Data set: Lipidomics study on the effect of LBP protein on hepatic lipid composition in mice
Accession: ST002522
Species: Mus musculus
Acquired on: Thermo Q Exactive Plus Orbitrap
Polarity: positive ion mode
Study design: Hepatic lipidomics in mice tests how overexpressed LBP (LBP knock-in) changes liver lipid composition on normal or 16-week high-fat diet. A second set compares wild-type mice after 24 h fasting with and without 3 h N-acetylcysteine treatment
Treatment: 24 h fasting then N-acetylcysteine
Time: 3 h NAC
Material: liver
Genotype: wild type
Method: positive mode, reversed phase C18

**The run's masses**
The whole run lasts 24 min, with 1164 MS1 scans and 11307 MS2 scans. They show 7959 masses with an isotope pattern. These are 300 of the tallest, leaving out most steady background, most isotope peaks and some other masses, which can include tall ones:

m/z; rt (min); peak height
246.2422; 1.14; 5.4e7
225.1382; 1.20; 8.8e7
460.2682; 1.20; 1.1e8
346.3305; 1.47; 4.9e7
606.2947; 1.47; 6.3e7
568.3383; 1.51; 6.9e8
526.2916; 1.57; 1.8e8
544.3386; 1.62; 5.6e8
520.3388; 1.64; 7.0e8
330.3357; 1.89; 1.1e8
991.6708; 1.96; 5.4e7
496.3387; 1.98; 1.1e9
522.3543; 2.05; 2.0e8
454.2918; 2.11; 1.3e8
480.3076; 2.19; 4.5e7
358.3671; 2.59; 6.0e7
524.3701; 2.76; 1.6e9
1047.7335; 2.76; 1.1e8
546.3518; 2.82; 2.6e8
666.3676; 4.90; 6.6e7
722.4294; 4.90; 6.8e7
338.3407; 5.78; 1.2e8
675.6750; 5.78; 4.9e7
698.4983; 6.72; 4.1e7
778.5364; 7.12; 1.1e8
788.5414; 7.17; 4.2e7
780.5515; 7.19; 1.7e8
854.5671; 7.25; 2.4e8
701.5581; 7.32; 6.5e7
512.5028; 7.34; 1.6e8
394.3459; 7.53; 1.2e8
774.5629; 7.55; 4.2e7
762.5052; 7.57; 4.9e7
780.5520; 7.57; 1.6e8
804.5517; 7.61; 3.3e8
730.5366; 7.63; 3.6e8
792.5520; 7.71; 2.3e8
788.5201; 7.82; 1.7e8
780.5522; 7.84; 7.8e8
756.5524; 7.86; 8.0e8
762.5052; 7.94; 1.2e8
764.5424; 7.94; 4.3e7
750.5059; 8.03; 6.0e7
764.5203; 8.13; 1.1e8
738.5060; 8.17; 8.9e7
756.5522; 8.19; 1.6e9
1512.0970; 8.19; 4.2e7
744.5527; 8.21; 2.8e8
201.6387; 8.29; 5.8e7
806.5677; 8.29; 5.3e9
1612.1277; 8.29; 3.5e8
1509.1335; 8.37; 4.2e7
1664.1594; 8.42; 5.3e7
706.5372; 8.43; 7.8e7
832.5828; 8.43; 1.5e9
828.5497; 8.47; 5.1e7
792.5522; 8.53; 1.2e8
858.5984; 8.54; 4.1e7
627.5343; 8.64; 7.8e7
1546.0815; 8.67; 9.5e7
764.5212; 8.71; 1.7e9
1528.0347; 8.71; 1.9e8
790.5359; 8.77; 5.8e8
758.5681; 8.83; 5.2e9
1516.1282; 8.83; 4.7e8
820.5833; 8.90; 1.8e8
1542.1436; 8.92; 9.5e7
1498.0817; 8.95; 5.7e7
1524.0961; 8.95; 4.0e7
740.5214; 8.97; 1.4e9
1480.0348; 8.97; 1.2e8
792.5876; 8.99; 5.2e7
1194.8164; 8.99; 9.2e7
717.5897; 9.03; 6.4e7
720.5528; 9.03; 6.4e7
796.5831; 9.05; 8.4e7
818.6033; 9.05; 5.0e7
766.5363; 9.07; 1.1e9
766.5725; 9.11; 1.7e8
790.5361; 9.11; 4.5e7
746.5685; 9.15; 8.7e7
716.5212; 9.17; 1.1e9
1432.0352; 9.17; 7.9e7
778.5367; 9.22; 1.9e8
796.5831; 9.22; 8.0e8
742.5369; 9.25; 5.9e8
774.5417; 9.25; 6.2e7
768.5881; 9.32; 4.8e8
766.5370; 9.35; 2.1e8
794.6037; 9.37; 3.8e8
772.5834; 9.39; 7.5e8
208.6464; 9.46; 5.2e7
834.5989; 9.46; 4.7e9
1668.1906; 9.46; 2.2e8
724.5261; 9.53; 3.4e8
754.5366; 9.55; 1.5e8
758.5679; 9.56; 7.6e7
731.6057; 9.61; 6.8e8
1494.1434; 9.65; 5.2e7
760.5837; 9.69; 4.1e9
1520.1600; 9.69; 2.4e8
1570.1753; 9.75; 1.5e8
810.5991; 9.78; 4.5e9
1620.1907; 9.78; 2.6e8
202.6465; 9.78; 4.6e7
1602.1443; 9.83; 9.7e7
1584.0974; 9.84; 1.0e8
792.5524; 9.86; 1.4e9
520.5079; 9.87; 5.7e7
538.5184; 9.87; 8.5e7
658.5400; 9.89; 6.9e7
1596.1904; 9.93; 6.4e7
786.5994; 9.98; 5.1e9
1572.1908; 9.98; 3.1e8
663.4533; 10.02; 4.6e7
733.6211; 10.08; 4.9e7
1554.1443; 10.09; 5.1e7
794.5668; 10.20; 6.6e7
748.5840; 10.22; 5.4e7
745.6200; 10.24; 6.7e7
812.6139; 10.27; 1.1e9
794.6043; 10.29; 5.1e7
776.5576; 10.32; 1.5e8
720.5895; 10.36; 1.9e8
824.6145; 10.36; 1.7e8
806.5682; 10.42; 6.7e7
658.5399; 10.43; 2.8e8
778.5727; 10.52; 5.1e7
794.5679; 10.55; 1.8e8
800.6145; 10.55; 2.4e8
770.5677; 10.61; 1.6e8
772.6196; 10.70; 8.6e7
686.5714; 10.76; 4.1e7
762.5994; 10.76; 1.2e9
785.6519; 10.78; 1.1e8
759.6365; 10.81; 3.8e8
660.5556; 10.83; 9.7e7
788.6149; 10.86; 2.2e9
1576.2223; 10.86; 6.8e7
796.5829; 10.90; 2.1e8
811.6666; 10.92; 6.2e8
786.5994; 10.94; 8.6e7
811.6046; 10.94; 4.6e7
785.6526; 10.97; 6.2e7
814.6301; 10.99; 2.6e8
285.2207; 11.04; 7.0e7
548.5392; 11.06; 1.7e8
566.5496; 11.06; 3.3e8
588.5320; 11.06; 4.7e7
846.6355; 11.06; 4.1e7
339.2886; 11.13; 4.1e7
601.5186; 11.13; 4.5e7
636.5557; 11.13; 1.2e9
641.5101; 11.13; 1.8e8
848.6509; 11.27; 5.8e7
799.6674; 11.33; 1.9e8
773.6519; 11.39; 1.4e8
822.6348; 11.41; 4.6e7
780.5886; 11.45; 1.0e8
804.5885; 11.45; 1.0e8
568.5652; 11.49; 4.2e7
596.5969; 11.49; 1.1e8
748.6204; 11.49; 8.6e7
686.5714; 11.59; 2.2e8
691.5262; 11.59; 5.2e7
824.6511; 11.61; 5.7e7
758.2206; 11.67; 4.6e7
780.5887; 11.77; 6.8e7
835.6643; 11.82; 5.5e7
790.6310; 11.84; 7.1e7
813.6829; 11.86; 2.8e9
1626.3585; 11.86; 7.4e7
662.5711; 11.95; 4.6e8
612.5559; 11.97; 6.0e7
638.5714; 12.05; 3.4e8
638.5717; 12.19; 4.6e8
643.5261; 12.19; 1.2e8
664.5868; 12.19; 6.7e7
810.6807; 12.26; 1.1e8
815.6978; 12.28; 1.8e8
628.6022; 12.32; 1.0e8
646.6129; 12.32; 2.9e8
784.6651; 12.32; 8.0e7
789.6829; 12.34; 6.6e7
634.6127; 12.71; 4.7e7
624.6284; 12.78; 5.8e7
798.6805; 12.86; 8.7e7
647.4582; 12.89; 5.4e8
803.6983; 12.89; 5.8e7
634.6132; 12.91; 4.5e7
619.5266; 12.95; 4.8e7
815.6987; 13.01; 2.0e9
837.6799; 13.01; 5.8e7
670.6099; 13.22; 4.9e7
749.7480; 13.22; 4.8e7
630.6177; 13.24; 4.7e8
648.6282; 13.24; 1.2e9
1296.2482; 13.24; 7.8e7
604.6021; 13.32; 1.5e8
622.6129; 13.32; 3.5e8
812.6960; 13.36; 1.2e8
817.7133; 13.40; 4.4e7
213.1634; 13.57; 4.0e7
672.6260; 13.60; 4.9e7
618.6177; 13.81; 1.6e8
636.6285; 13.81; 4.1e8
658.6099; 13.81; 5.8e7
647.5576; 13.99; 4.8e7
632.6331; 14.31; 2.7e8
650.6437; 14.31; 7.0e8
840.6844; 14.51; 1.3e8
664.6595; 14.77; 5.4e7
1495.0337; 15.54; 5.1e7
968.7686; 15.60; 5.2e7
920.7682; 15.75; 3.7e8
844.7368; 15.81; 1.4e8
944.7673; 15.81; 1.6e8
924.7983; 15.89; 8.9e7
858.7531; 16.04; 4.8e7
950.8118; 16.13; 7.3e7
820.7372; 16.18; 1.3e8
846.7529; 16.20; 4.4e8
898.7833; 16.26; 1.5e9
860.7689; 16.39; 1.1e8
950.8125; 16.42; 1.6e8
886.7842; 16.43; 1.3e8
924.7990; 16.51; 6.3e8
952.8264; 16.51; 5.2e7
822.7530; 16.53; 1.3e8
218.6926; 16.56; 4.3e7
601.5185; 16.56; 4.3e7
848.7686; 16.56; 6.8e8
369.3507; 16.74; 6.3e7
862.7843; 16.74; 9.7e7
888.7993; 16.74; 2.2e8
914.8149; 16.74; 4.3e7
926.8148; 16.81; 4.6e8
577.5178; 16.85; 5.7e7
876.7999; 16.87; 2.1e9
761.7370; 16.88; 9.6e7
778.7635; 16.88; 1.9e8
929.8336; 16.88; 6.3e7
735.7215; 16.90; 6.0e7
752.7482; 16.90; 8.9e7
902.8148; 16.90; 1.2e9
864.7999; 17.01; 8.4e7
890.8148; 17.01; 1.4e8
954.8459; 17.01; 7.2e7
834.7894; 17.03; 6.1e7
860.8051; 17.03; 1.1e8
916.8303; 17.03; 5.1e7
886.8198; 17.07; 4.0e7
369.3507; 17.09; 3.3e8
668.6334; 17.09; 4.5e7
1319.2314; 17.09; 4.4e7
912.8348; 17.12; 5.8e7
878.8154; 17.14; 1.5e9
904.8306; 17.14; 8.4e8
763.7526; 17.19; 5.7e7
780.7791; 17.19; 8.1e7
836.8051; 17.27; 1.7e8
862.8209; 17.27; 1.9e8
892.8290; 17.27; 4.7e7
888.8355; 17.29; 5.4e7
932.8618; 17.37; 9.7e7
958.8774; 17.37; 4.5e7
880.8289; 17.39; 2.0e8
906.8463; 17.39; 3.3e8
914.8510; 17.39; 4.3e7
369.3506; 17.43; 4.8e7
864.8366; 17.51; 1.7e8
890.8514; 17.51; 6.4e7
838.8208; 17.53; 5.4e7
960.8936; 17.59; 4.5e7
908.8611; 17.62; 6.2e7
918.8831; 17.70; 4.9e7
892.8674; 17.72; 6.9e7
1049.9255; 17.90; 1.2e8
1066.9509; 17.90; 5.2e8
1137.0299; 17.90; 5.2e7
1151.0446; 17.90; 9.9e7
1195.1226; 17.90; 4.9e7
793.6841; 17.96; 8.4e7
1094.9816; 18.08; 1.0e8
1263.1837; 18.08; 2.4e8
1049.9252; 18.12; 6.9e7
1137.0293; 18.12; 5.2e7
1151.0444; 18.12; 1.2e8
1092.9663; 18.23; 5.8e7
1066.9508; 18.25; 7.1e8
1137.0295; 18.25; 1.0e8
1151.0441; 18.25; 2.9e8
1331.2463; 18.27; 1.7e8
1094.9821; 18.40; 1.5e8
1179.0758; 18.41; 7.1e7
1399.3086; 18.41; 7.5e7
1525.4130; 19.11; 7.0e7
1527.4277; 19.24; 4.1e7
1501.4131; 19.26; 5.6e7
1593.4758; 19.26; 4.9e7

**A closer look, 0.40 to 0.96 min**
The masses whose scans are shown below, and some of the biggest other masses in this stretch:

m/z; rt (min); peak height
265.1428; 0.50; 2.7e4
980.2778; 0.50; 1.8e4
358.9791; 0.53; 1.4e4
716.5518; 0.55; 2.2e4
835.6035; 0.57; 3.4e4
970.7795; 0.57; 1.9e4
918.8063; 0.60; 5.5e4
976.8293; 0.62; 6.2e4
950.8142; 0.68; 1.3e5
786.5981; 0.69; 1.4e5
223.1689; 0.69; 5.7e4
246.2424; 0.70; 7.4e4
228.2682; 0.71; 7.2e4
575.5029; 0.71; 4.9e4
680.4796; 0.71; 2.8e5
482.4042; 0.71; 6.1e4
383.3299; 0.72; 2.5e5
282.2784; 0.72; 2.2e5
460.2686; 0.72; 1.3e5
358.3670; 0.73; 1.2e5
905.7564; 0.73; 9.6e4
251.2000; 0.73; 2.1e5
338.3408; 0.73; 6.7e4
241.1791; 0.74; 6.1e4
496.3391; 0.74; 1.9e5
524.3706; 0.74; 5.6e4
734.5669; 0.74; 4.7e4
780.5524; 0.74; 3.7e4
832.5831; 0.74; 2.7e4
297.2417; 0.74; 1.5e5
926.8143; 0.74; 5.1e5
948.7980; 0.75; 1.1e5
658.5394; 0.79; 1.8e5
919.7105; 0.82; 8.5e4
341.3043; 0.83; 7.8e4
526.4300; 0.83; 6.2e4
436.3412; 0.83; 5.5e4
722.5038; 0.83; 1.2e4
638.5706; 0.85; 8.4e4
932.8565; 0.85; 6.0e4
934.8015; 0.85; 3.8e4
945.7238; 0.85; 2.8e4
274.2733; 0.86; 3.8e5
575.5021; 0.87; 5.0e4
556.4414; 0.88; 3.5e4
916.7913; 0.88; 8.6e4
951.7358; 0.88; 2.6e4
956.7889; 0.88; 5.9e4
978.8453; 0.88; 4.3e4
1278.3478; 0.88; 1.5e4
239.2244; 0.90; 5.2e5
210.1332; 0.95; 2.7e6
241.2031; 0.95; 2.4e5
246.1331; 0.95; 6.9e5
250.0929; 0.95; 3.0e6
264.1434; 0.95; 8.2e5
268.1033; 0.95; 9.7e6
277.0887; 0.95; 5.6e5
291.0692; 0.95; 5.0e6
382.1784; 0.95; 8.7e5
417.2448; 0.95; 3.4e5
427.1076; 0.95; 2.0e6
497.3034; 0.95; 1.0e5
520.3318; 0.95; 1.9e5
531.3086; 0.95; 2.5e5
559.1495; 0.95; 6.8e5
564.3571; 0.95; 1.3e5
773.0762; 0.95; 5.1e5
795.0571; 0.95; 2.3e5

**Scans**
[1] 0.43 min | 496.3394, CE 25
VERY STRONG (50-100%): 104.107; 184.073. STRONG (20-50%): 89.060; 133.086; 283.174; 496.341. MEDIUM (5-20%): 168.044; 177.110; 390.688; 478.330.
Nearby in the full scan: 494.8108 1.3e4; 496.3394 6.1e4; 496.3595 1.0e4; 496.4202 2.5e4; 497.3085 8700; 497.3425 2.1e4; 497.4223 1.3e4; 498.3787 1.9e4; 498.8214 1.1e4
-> LPC 16:0, C24H50NO7P, [M+H]+; lysophosphatidylcholine by its class-specific fragments.
Peak formulas, by exact mass:
496.341: precursor
478.330: C24H49NO6P+ (H2O lost)
184.073: C5H15NO4P+
104.107: C5H14NO+

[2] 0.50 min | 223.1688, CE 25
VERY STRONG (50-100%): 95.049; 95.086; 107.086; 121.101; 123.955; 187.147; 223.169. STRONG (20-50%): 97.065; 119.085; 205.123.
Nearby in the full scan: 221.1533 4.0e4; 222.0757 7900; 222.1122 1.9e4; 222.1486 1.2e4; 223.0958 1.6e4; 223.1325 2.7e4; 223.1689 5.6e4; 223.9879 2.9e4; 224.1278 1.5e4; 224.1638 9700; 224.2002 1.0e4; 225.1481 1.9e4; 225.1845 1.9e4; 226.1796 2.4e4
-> The ion is C14H23O2+. (p = 0.95).
Peak formulas, by exact mass:
223.169: precursor
121.101: C9H13+
119.085: C9H11+
107.086: C8H11+
97.065: C6H9O+
95.086: C7H11+
95.049: C6H7O+
Chance of each structure for C14H22O2 [M+H]+:
5,5,8-trimethyl-10-oxatricyclo[6.2.2.01,6]dodecan-9-one, CC12CCC3(CCCC(C)(C)C3C1)OC2=O 0.13
8,12,12-trimethyl-4-oxatricyclo[6.4.0.01,3]dodecan-5-one, CC1(C)CCCC2(C)CCC(=O)OC3CC312 0.06
4,12-dimethyl-13-oxabicyclo[10.1.0]tridec-8-en-6-one, CC1CCC2OC2(C)CCC=CCC(=O)C1 0.05
something else 0.76

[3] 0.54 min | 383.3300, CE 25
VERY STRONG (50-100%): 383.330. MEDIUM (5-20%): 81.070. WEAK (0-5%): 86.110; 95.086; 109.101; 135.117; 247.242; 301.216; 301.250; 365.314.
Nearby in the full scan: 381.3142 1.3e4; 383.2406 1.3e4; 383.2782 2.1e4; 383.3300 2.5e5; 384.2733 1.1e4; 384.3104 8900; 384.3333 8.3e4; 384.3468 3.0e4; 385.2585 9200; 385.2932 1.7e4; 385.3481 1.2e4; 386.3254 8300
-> The ion is C27H43O+. (p = 1.00).
Peak formulas, by exact mass:
383.330: precursor
247.242: C18H31+
135.117: C10H15+
109.101: C8H13+
95.086: C7H11+
81.070: C6H9+
Chance of each structure:
3,5-cholestadien-7-one, CC(C)CCCC(C)C1CCC2C3C(=O)C=C4C=CCCC4(C)C3CCC12C as [M+H]+ 0.29
7-Oxocholesterol, CC(C)CCCC(C)C1CCC2C3C(=O)C=C4CC(O)CCC4(C)C3CCC12C as [M+H-H2O]+ 0.13
CC(C)CCCC(C)C1CCC2C3C(C=O)=C4C=CCCC4(C)C3CCC12C as [M+H]+ 0.07
CC1=C(C#CC2=CCCC3(C)C2CCC3C(C)CCCC(C)C)CC(O)CC1 as [M+H]+ 0.05
CC(C)CCCC(C)C1CCC2C3CC(=O)C4=CC=CCC4(C)C3CCC12C as [M+H]+ 0.03
something else 0.43

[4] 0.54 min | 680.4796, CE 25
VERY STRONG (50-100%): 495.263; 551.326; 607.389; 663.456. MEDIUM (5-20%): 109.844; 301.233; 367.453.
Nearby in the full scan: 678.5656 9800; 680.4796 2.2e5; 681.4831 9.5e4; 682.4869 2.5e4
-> The ion is C42H67NO4P+. Another ion of the same compound would help confirm this.

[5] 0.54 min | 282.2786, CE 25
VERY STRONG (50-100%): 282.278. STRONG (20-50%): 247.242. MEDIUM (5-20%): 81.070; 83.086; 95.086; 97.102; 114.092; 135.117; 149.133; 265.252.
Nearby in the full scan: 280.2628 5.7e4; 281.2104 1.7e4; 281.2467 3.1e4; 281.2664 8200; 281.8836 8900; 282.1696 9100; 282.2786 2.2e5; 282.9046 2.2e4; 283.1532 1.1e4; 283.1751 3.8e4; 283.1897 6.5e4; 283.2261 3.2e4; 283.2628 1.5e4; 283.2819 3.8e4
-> Level 3: C18H35NO | [M+H]+ | FA 18:1 amide or isomer. Double-bond position and branching are not determined.
Peak formulas, by exact mass:
282.278: precursor
265.252: C18H33O+ (NH3 lost)
247.242: C18H31+ (H2O + NH3 lost)
149.133: C11H17+
135.117: C10H15+
114.092: C6H12NO+
97.102: C7H13+
95.086: C7H11+
83.086: C6H11+

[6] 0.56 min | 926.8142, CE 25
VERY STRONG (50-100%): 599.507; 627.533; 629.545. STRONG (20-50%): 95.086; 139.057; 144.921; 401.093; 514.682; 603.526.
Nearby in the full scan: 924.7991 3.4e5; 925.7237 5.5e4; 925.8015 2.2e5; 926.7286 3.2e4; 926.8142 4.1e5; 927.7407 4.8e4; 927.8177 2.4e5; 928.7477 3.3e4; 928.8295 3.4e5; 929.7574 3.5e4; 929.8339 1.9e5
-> The ion is C59H108NO6+.

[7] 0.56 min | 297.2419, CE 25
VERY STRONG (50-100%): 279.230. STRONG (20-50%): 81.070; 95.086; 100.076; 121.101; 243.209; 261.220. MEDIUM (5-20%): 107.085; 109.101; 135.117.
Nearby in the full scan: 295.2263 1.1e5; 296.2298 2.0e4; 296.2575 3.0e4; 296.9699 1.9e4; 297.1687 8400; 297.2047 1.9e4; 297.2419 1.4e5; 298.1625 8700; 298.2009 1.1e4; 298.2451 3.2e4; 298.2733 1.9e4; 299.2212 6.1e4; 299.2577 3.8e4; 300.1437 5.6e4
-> The ion is C18H33O3+. A better scan would help confirm this.

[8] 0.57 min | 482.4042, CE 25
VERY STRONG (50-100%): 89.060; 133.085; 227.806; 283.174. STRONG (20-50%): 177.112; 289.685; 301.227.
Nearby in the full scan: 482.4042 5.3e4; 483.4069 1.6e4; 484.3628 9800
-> Ion C25H56NO7+, likely [M+NH4]+ of C25H52O7; structure open. (p = 0.87). Class: Organooxygen compounds. A better scan would help confirm this.
Chance of each structure for C25H52O7 [M+NH4]+:
CCCCCCCCCCCCCOCCOCCOCCOCCOCCOCCO 0.25
CCCCCCCCCCCC(C)OCCOCCOCCOCCOCCOCCO (in silico) 0.05
something else 0.70

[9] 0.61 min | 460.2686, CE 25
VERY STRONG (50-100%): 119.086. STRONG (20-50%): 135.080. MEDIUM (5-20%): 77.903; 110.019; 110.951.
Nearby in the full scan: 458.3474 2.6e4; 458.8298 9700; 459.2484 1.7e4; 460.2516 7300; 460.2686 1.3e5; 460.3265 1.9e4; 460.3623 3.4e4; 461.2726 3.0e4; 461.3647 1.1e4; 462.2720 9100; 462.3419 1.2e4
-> Tentative composition C26H38NO6+. A better scan would help confirm this. (p = 0.85).
Peak formulas, by exact mass:
135.080: C9H11O+
119.086: C9H11+

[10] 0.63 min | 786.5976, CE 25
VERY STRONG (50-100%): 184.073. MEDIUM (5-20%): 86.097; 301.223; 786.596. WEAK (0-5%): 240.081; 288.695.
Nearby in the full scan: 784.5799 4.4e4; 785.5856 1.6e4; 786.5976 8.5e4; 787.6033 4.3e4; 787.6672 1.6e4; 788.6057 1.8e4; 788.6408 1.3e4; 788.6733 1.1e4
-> Level 3: PC 36:2 | C44H84NO8P | [M+H]+.
Peak formulas, by exact mass:
786.596: precursor
184.073: C5H15NO4P+
86.097: C5H12N+

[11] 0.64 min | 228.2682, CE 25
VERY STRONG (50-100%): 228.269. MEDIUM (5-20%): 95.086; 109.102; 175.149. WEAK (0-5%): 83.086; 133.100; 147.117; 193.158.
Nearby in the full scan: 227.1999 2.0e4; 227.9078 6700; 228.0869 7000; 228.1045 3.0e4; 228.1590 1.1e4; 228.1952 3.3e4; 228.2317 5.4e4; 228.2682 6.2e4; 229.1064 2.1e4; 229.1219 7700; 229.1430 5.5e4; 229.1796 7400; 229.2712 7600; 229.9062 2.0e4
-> Tentative composition C15H34N+. The spectrum may be mixed.

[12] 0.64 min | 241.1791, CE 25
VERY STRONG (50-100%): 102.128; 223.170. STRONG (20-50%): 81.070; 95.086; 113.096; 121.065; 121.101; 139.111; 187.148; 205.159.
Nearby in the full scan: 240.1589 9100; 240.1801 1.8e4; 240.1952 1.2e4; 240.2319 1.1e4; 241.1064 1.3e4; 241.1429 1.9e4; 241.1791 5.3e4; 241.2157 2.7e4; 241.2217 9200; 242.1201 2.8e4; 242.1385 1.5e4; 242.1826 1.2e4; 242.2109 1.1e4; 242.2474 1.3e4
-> The ion is C14H25O3+. (p = 0.99) The spectrum may be mixed.
Peak formulas, by exact mass:
223.170: C14H23O2+ (H2O lost)
205.159: C14H21O+ (2 H2O lost)
187.148: C14H19+ (3 H2O lost)
121.101: C9H13+
121.065: C8H9O+
113.096: C7H13O+
95.086: C7H11+
81.070: C6H9+

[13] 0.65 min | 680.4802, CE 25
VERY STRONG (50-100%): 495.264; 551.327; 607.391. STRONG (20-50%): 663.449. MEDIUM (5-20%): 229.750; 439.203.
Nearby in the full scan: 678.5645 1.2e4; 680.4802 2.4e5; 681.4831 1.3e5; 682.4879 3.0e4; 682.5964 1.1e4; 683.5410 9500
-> Likely Tris(2,4-di-tert-butylphenyl)phosphate, CC(C)(C)c1ccc(OP(=O)(Oc2ccc(C(C)(C)C)cc2C(C)(C)C)Oc2ccc(C(C)(C)C)cc2C(C)(C)C)c(C(C)(C)C)c1 or a close isomer (C42H63O4P, [M+NH4]+). (p = 0.76). Class: Organic phosphoric acids and derivatives.
Peak formulas, by exact mass:
607.391: C38H56O4P+ (C4H11N lost)
551.327: C34H48O4P+
439.203: C26H32O4P+
Chance of each structure for C42H63O4P [M+NH4]+:
Tris(2,4-di-tert-butylphenyl)phosphate, CC(C)(C)c1ccc(OP(=O)(Oc2ccc(C(C)(C)C)cc2C(C)(C)C)Oc2ccc(C(C)(C)C)cc2C(C)(C)C)c(C(C)(C)C)c1 0.36
tris(3,5-ditert-butylphenyl) phosphate, CC(C)(C)c1cc(OP(=O)(Oc2cc(C(C)(C)C)cc(C(C)(C)C)c2)Oc2cc(C(C)(C)C)cc(C(C)(C)C)c2)cc(C(C)(C)C)c1 0.04
something else 0.60

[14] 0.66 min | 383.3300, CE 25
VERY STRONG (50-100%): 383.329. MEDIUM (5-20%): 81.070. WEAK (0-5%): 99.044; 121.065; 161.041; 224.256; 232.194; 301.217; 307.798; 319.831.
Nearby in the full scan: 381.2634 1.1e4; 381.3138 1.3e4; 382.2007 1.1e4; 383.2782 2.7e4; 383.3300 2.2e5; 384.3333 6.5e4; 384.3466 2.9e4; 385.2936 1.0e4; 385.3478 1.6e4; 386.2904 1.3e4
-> The ion is C27H43O+. A better scan would help confirm this.

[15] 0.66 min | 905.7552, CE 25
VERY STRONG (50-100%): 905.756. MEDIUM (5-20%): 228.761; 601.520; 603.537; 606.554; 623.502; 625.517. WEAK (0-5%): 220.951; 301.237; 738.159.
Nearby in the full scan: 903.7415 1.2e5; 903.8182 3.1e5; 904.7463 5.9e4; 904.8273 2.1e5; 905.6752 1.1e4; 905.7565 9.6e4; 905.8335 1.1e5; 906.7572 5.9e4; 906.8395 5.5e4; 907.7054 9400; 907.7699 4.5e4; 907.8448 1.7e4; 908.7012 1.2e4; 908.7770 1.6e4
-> Tentative composition C59H101O6+. The spectrum may be mixed.
Peak formulas, by exact mass:
905.756: precursor
623.502: C41H67O4+
603.537: C39H71O4+
601.520: C39H69O4+
301.237: C17H33O4+

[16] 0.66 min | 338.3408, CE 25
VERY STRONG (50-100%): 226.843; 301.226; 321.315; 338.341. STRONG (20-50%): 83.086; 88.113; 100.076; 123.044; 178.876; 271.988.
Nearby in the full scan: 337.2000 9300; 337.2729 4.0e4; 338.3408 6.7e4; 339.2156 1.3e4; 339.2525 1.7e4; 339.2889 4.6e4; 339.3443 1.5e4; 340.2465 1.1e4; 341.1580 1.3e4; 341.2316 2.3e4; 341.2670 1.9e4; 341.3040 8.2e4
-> Ion C22H44NO+, likely [M+H]+ of C22H43NO; structure open.

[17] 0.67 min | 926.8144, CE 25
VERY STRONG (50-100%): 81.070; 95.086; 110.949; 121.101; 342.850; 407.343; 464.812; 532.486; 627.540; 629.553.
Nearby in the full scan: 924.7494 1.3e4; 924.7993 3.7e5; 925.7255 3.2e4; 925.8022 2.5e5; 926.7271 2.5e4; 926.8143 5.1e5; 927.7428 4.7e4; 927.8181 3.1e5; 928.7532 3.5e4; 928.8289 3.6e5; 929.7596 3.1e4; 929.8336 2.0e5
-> Tentative composition C59H108NO6+.

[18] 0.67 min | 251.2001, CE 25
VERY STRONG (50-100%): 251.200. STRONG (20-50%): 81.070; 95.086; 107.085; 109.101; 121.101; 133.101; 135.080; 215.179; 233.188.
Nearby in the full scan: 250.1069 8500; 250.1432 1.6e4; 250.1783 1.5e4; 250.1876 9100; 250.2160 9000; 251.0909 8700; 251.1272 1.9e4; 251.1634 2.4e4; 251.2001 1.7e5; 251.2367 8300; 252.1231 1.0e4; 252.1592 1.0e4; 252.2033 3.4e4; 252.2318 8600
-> The ion is C16H27O2+. (p = 1.00).
Peak formulas, by exact mass:
251.200: precursor
135.080: C9H11O+
133.101: C10H13+
121.101: C9H13+
109.101: C8H13+
107.085: C8H11+
95.086: C7H11+
81.070: C6H9+
Chance of each structure for C16H26O2 [M+H]+:
Sclareolide, CC1(C)CCCC2(C)C1CCC1(C)OC(=O)CC12 0.05
something else 0.95

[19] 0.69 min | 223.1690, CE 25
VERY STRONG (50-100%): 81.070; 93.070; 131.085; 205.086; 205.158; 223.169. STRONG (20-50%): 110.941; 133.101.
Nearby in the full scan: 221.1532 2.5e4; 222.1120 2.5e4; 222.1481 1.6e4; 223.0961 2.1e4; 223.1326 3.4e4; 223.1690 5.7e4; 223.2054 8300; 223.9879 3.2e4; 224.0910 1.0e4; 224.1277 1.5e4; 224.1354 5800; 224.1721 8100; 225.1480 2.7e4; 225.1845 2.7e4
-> Tentative composition C14H23O2+. The spectrum may be mixed.

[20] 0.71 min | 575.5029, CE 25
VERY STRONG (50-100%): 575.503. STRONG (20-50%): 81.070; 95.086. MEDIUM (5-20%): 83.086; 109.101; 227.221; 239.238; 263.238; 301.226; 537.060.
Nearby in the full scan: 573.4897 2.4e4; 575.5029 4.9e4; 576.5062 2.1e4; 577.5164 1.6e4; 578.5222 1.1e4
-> Tentative composition C37H67O4+. (p = 0.76).
Peak formulas, by exact mass:
575.503: precursor
263.238: C18H31O+
239.238: C16H31O+
109.101: C8H13+
95.086: C7H11+
83.086: C6H11+
81.070: C6H9+

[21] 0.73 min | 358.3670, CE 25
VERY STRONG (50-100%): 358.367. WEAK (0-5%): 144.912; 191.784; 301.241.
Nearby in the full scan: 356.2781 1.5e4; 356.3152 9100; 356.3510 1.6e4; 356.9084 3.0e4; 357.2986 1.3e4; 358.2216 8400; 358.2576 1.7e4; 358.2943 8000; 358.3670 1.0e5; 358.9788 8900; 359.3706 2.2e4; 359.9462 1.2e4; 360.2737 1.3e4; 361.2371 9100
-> Tentative composition C22H48NO2+.

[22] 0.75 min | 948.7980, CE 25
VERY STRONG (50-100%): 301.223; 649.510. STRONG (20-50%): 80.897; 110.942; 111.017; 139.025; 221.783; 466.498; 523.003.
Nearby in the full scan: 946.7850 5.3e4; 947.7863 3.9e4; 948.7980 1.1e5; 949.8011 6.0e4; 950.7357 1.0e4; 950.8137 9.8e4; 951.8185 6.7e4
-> Tentative composition C59H107NNaO6+. Another ion of the same compound would help confirm this.

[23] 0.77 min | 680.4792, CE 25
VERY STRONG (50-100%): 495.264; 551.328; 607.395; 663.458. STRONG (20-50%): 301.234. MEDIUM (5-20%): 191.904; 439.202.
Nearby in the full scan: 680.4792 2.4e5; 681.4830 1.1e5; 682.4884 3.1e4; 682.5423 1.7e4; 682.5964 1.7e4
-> The ion is C42H67NO4P+. (p = 0.91).
Peak formulas, by exact mass:
663.458: C42H64O4P+ (NH3 lost)
607.395: C38H56O4P+ (C4H11N lost)
551.328: C34H48O4P+
439.202: C26H32O4P+

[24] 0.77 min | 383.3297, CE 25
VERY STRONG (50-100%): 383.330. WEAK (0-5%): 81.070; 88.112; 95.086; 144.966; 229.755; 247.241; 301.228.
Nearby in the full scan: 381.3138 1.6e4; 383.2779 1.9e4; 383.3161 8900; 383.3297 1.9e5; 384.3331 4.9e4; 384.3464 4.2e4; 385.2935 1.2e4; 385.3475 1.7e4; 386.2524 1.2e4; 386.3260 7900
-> The ion is C27H43O+. A better scan would help confirm this.

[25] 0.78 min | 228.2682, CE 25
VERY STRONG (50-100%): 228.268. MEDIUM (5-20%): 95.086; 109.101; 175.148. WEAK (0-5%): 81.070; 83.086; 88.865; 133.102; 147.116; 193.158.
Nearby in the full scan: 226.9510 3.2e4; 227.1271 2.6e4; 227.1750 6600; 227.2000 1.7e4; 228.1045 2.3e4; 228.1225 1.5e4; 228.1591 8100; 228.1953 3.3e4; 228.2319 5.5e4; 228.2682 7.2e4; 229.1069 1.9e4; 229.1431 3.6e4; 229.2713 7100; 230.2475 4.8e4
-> Tentative composition C15H34N+. The spectrum may be mixed.

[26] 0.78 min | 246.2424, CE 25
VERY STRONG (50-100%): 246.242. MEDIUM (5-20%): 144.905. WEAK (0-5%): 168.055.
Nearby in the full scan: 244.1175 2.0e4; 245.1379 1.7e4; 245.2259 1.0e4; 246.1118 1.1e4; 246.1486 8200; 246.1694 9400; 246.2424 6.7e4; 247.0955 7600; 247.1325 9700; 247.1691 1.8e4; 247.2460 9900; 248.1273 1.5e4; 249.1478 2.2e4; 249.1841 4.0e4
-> Tentative composition C14H32NO2+. A better scan would help confirm this.

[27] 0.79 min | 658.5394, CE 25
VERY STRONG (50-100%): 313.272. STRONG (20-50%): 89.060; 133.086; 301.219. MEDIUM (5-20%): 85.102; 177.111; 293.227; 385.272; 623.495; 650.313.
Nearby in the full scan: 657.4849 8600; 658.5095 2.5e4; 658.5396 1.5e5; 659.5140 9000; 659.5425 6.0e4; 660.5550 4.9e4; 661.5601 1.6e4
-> The ion is C41H72NO5+. A better scan would help confirm this.

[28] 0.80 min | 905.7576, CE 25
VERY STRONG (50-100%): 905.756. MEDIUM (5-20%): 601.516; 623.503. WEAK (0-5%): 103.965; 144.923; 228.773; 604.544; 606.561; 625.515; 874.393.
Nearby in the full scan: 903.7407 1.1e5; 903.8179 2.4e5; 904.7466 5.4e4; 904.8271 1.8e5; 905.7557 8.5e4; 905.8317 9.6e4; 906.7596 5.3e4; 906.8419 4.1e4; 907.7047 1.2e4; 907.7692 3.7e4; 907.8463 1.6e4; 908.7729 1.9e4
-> Tentative composition C59H101O6+. A better scan would help confirm this. The spectrum may be mixed.

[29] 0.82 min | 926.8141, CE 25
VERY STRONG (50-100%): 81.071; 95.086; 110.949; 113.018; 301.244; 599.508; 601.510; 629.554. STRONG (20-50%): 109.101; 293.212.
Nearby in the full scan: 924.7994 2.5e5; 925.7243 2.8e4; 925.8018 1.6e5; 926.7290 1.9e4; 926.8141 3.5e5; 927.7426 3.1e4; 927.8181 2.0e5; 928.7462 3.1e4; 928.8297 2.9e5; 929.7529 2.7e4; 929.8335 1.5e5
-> The ion is C59H108NO6+. (p = 0.94).
Peak formulas, by exact mass:
629.554: C41H73O4+
601.510: C38H67NO4+•
293.212: C18H29O3+
109.101: C8H13+
95.086: C7H11+
81.071: C6H9+

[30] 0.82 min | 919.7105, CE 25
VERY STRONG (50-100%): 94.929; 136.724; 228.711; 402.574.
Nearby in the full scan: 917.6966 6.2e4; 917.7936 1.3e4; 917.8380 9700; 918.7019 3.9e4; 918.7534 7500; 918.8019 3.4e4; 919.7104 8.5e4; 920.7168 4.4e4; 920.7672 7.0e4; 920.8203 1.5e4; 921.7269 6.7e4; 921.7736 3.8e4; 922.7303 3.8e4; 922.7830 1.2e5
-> Tentative composition C55H101KNaO6+. Another ion of the same compound would help confirm this.

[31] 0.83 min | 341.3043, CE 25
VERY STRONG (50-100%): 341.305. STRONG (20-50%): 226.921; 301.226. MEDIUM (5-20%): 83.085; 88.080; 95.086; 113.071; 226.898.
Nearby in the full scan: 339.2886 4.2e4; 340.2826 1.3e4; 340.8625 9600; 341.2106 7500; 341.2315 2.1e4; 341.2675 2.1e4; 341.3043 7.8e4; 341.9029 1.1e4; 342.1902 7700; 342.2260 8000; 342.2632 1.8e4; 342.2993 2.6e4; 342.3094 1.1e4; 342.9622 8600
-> Tentative composition C21H41O3+. May be an in-source fragment.

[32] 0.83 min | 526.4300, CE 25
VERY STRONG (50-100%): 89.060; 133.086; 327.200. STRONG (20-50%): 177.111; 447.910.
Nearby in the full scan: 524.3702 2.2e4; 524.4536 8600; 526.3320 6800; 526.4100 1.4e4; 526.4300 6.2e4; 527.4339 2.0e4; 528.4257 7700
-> Ion C27H60NO8+, likely [M+NH4]+ of C27H56O8; structure open. (p = 0.98).
Chance of each structure for C27H56O8 [M+NH4]+:
CCCCCCCCCCCCCOCCOCCOCCOCCOCCOCCOCCO 0.19
CCCCCCCCCCCC(C)OCCOCCOCCOCCOCCOCCOCCO (in silico) 0.10
something else 0.71

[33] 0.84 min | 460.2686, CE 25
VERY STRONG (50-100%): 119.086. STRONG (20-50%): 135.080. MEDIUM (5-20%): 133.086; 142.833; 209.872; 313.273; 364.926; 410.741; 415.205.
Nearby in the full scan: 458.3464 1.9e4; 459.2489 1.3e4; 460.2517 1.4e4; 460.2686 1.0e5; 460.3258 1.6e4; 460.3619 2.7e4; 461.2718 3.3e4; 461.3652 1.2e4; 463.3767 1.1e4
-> Tentative composition C26H38NO6+. A better scan would help confirm this. (p = 0.85).
Peak formulas, by exact mass:
135.080: C9H11O+
119.086: C9H11+

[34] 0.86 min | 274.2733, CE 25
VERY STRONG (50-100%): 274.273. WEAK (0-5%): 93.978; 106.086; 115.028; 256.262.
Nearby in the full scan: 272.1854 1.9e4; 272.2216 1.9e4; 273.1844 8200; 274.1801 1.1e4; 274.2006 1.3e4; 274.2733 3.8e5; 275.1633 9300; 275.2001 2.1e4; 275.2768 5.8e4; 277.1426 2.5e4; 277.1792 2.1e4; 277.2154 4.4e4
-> The ion is C16H36NO2+.

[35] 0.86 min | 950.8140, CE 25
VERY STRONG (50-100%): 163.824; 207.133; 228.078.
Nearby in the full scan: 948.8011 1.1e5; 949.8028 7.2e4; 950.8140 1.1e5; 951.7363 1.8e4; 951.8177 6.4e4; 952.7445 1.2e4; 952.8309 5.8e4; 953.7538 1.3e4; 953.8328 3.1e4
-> Tentative composition C61H108NO6+. A better scan would help confirm this.

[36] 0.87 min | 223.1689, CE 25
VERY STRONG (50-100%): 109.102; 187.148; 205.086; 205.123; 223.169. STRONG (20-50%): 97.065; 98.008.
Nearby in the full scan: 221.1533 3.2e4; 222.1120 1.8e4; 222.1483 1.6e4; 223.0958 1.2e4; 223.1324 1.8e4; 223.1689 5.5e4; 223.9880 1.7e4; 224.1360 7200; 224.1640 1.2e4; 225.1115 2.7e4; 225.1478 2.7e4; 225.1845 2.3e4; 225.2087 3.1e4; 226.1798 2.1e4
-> Tentative composition C14H23O2+.

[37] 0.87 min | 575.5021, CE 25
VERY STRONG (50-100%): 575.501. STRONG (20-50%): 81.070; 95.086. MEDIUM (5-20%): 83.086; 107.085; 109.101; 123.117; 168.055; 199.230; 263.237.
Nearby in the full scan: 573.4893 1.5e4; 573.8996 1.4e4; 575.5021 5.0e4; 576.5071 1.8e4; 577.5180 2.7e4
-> Tentative composition C37H67O4+.
Peak formulas, by exact mass:
575.501: precursor
263.237: C18H31O+
123.117: C9H15+
109.101: C8H13+
107.085: C8H11+
95.086: C7H11+
83.086: C6H11+
81.070: C6H9+

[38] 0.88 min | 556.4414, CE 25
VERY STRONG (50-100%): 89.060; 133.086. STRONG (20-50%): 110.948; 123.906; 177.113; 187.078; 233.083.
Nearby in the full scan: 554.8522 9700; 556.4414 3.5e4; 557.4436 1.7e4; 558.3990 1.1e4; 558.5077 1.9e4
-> Tentatively Octaethylene glycol monododecyl ether, CCCCCCCCCCCCOCCOCCOCCOCCOCCOCCOCCOCCO or a related isomer (C28H58O9, [M+NH4]+). (p = 0.52).
Peak formulas, by exact mass:
177.113: C8H17O4+
133.086: C6H13O3+
89.060: C4H9O2+
Chance of each structure for C28H58O9 [M+NH4]+:
Octaethylene glycol monododecyl ether, CCCCCCCCCCCCOCCOCCOCCOCCOCCOCCOCCOCCO 0.43
something else 0.57

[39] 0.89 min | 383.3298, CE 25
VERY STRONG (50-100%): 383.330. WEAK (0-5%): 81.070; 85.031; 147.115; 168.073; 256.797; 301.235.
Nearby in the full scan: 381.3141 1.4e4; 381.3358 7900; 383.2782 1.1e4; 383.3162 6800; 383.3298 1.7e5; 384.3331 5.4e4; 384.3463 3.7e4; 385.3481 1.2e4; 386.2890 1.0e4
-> The ion is C27H43O+. A better scan would help confirm this.

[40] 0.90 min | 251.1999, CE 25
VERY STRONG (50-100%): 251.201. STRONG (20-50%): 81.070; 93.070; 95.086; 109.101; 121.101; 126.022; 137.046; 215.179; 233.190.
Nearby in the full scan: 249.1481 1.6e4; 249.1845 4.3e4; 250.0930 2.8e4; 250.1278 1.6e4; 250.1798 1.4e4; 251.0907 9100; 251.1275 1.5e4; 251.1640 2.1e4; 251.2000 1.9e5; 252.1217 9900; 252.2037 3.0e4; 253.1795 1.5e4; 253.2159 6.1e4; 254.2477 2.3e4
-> The ion is C16H27O2+. (p = 1.00).
Peak formulas, by exact mass:
251.201: precursor
233.190: C16H25O+ (H2O lost)
215.179: C16H23+ (2 H2O lost)
121.101: C9H13+
109.101: C8H13+
95.086: C7H11+
93.070: C7H9+
81.070: C6H9+

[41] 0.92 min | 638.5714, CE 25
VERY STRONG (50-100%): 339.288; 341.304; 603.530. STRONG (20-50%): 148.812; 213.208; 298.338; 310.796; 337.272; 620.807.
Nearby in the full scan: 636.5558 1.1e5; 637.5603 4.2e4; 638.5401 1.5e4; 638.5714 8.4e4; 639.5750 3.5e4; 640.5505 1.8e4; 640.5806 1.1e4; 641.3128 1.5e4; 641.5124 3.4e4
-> The ion is C39H76NO5+. A better scan would help confirm this.

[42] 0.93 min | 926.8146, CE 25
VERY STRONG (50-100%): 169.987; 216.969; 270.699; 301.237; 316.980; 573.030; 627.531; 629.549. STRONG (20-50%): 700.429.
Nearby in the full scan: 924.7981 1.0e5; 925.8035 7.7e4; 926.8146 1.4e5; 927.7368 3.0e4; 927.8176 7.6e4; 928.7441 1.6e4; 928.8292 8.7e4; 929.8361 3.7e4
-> Ion C59H108NO6+, likely [M+NH4]+ of C59H104O6; structure open.

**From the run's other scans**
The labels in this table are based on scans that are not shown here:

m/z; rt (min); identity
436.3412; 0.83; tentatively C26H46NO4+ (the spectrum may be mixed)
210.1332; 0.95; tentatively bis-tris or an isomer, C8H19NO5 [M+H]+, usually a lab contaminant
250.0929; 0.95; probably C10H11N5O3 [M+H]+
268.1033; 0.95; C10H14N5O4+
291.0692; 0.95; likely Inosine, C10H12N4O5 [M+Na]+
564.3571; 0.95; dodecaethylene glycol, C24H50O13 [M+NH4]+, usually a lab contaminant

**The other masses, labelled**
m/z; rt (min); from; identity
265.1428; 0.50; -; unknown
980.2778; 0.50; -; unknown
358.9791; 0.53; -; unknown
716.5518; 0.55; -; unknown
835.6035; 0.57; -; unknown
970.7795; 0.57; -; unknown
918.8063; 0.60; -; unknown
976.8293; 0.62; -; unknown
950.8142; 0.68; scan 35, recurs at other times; tentatively C61H108NO6+ (perhaps background, or a peak's tail)
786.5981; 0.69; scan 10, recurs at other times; PC 36:2, C44H84NO8P [M+H]+ (perhaps background, or a peak's tail)
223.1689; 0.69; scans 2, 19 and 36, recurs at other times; C14H23O2+ (perhaps background, or a peak's tail)
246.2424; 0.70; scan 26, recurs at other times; tentatively C14H32NO2+ (perhaps background, or a peak's tail)
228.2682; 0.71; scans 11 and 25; tentatively C15H34N+ (the spectrum may be mixed)
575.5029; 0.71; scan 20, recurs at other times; tentatively C37H67O4+ (perhaps background, or a peak's tail)
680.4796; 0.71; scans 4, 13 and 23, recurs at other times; likely Tris(2,4-di-tert-butylphenyl)phosphate or an isomer, C42H63O4P [M+NH4]+, usually a lab contaminant (perhaps background, or a peak's tail)
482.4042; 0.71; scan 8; probably C25H52O7 [M+NH4]+
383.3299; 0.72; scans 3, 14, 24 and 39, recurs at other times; C27H43O+ (perhaps background, or a peak's tail)
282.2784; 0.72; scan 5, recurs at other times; tentatively FA 18:1 amide or an isomer, C18H35NO [M+H]+, usually a lab contaminant (perhaps background, or a peak's tail)
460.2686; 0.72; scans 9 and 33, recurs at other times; tentatively C26H38NO6+ (perhaps background, or a peak's tail)
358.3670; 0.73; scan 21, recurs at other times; tentatively C22H48NO2+ (perhaps background, or a peak's tail)
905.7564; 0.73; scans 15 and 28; tentatively C59H101O6+ (the spectrum may be mixed)
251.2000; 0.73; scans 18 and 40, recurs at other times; C16H27O2+ (perhaps background, or a peak's tail)
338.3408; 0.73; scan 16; probably C22H43NO [M+H]+
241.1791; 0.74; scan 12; C14H25O3+ (the spectrum may be mixed)
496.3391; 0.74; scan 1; LPC 16:0, C24H50NO7P [M+H]+
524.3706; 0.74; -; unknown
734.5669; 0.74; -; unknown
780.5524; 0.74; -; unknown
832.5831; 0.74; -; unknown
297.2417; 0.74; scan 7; probably C18H33O3+
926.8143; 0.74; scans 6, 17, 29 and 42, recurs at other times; probably C59H104O6 [M+NH4]+ (perhaps background, or a peak's tail)
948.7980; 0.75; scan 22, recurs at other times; tentatively C59H107NNaO6+ (perhaps background, or a peak's tail)
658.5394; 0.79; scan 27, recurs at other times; probably C41H72NO5+ (perhaps background, or a peak's tail)
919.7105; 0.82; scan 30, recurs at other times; tentatively C55H101KNaO6+ (perhaps background, or a peak's tail)
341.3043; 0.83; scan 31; tentatively C21H41O3+
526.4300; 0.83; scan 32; probably C27H56O8 [M+NH4]+
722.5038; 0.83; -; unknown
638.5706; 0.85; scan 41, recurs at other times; probably C39H76NO5+ (perhaps background, or a peak's tail)
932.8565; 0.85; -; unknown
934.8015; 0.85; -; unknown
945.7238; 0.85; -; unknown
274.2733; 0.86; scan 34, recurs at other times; probably C16H36NO2+ (perhaps background, or a peak's tail)
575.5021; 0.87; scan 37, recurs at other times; tentatively C37H67O4+ (perhaps background, or a peak's tail)
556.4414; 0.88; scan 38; tentatively Octaethylene glycol monododecyl ether or an isomer, C28H58O9 [M+NH4]+, usually a lab contaminant
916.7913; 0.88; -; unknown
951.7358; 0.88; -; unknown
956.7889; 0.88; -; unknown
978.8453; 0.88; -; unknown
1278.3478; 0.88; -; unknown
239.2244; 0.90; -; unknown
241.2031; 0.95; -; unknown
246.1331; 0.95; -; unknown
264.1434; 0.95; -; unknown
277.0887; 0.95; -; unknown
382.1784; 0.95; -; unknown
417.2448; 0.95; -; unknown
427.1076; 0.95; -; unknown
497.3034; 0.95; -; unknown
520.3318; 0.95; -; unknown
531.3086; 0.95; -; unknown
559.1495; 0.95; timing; probably [2M+Na]+ of the molecule that gives 291.0692 (likely Inosine)
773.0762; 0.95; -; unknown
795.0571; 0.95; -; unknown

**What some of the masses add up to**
- At 0.95 min, 2 masses probably come from one molecule, likely Inosine (C10H12N4O5): 291.0692 [M+Na]+ and 559.1495 [2M+Na]+.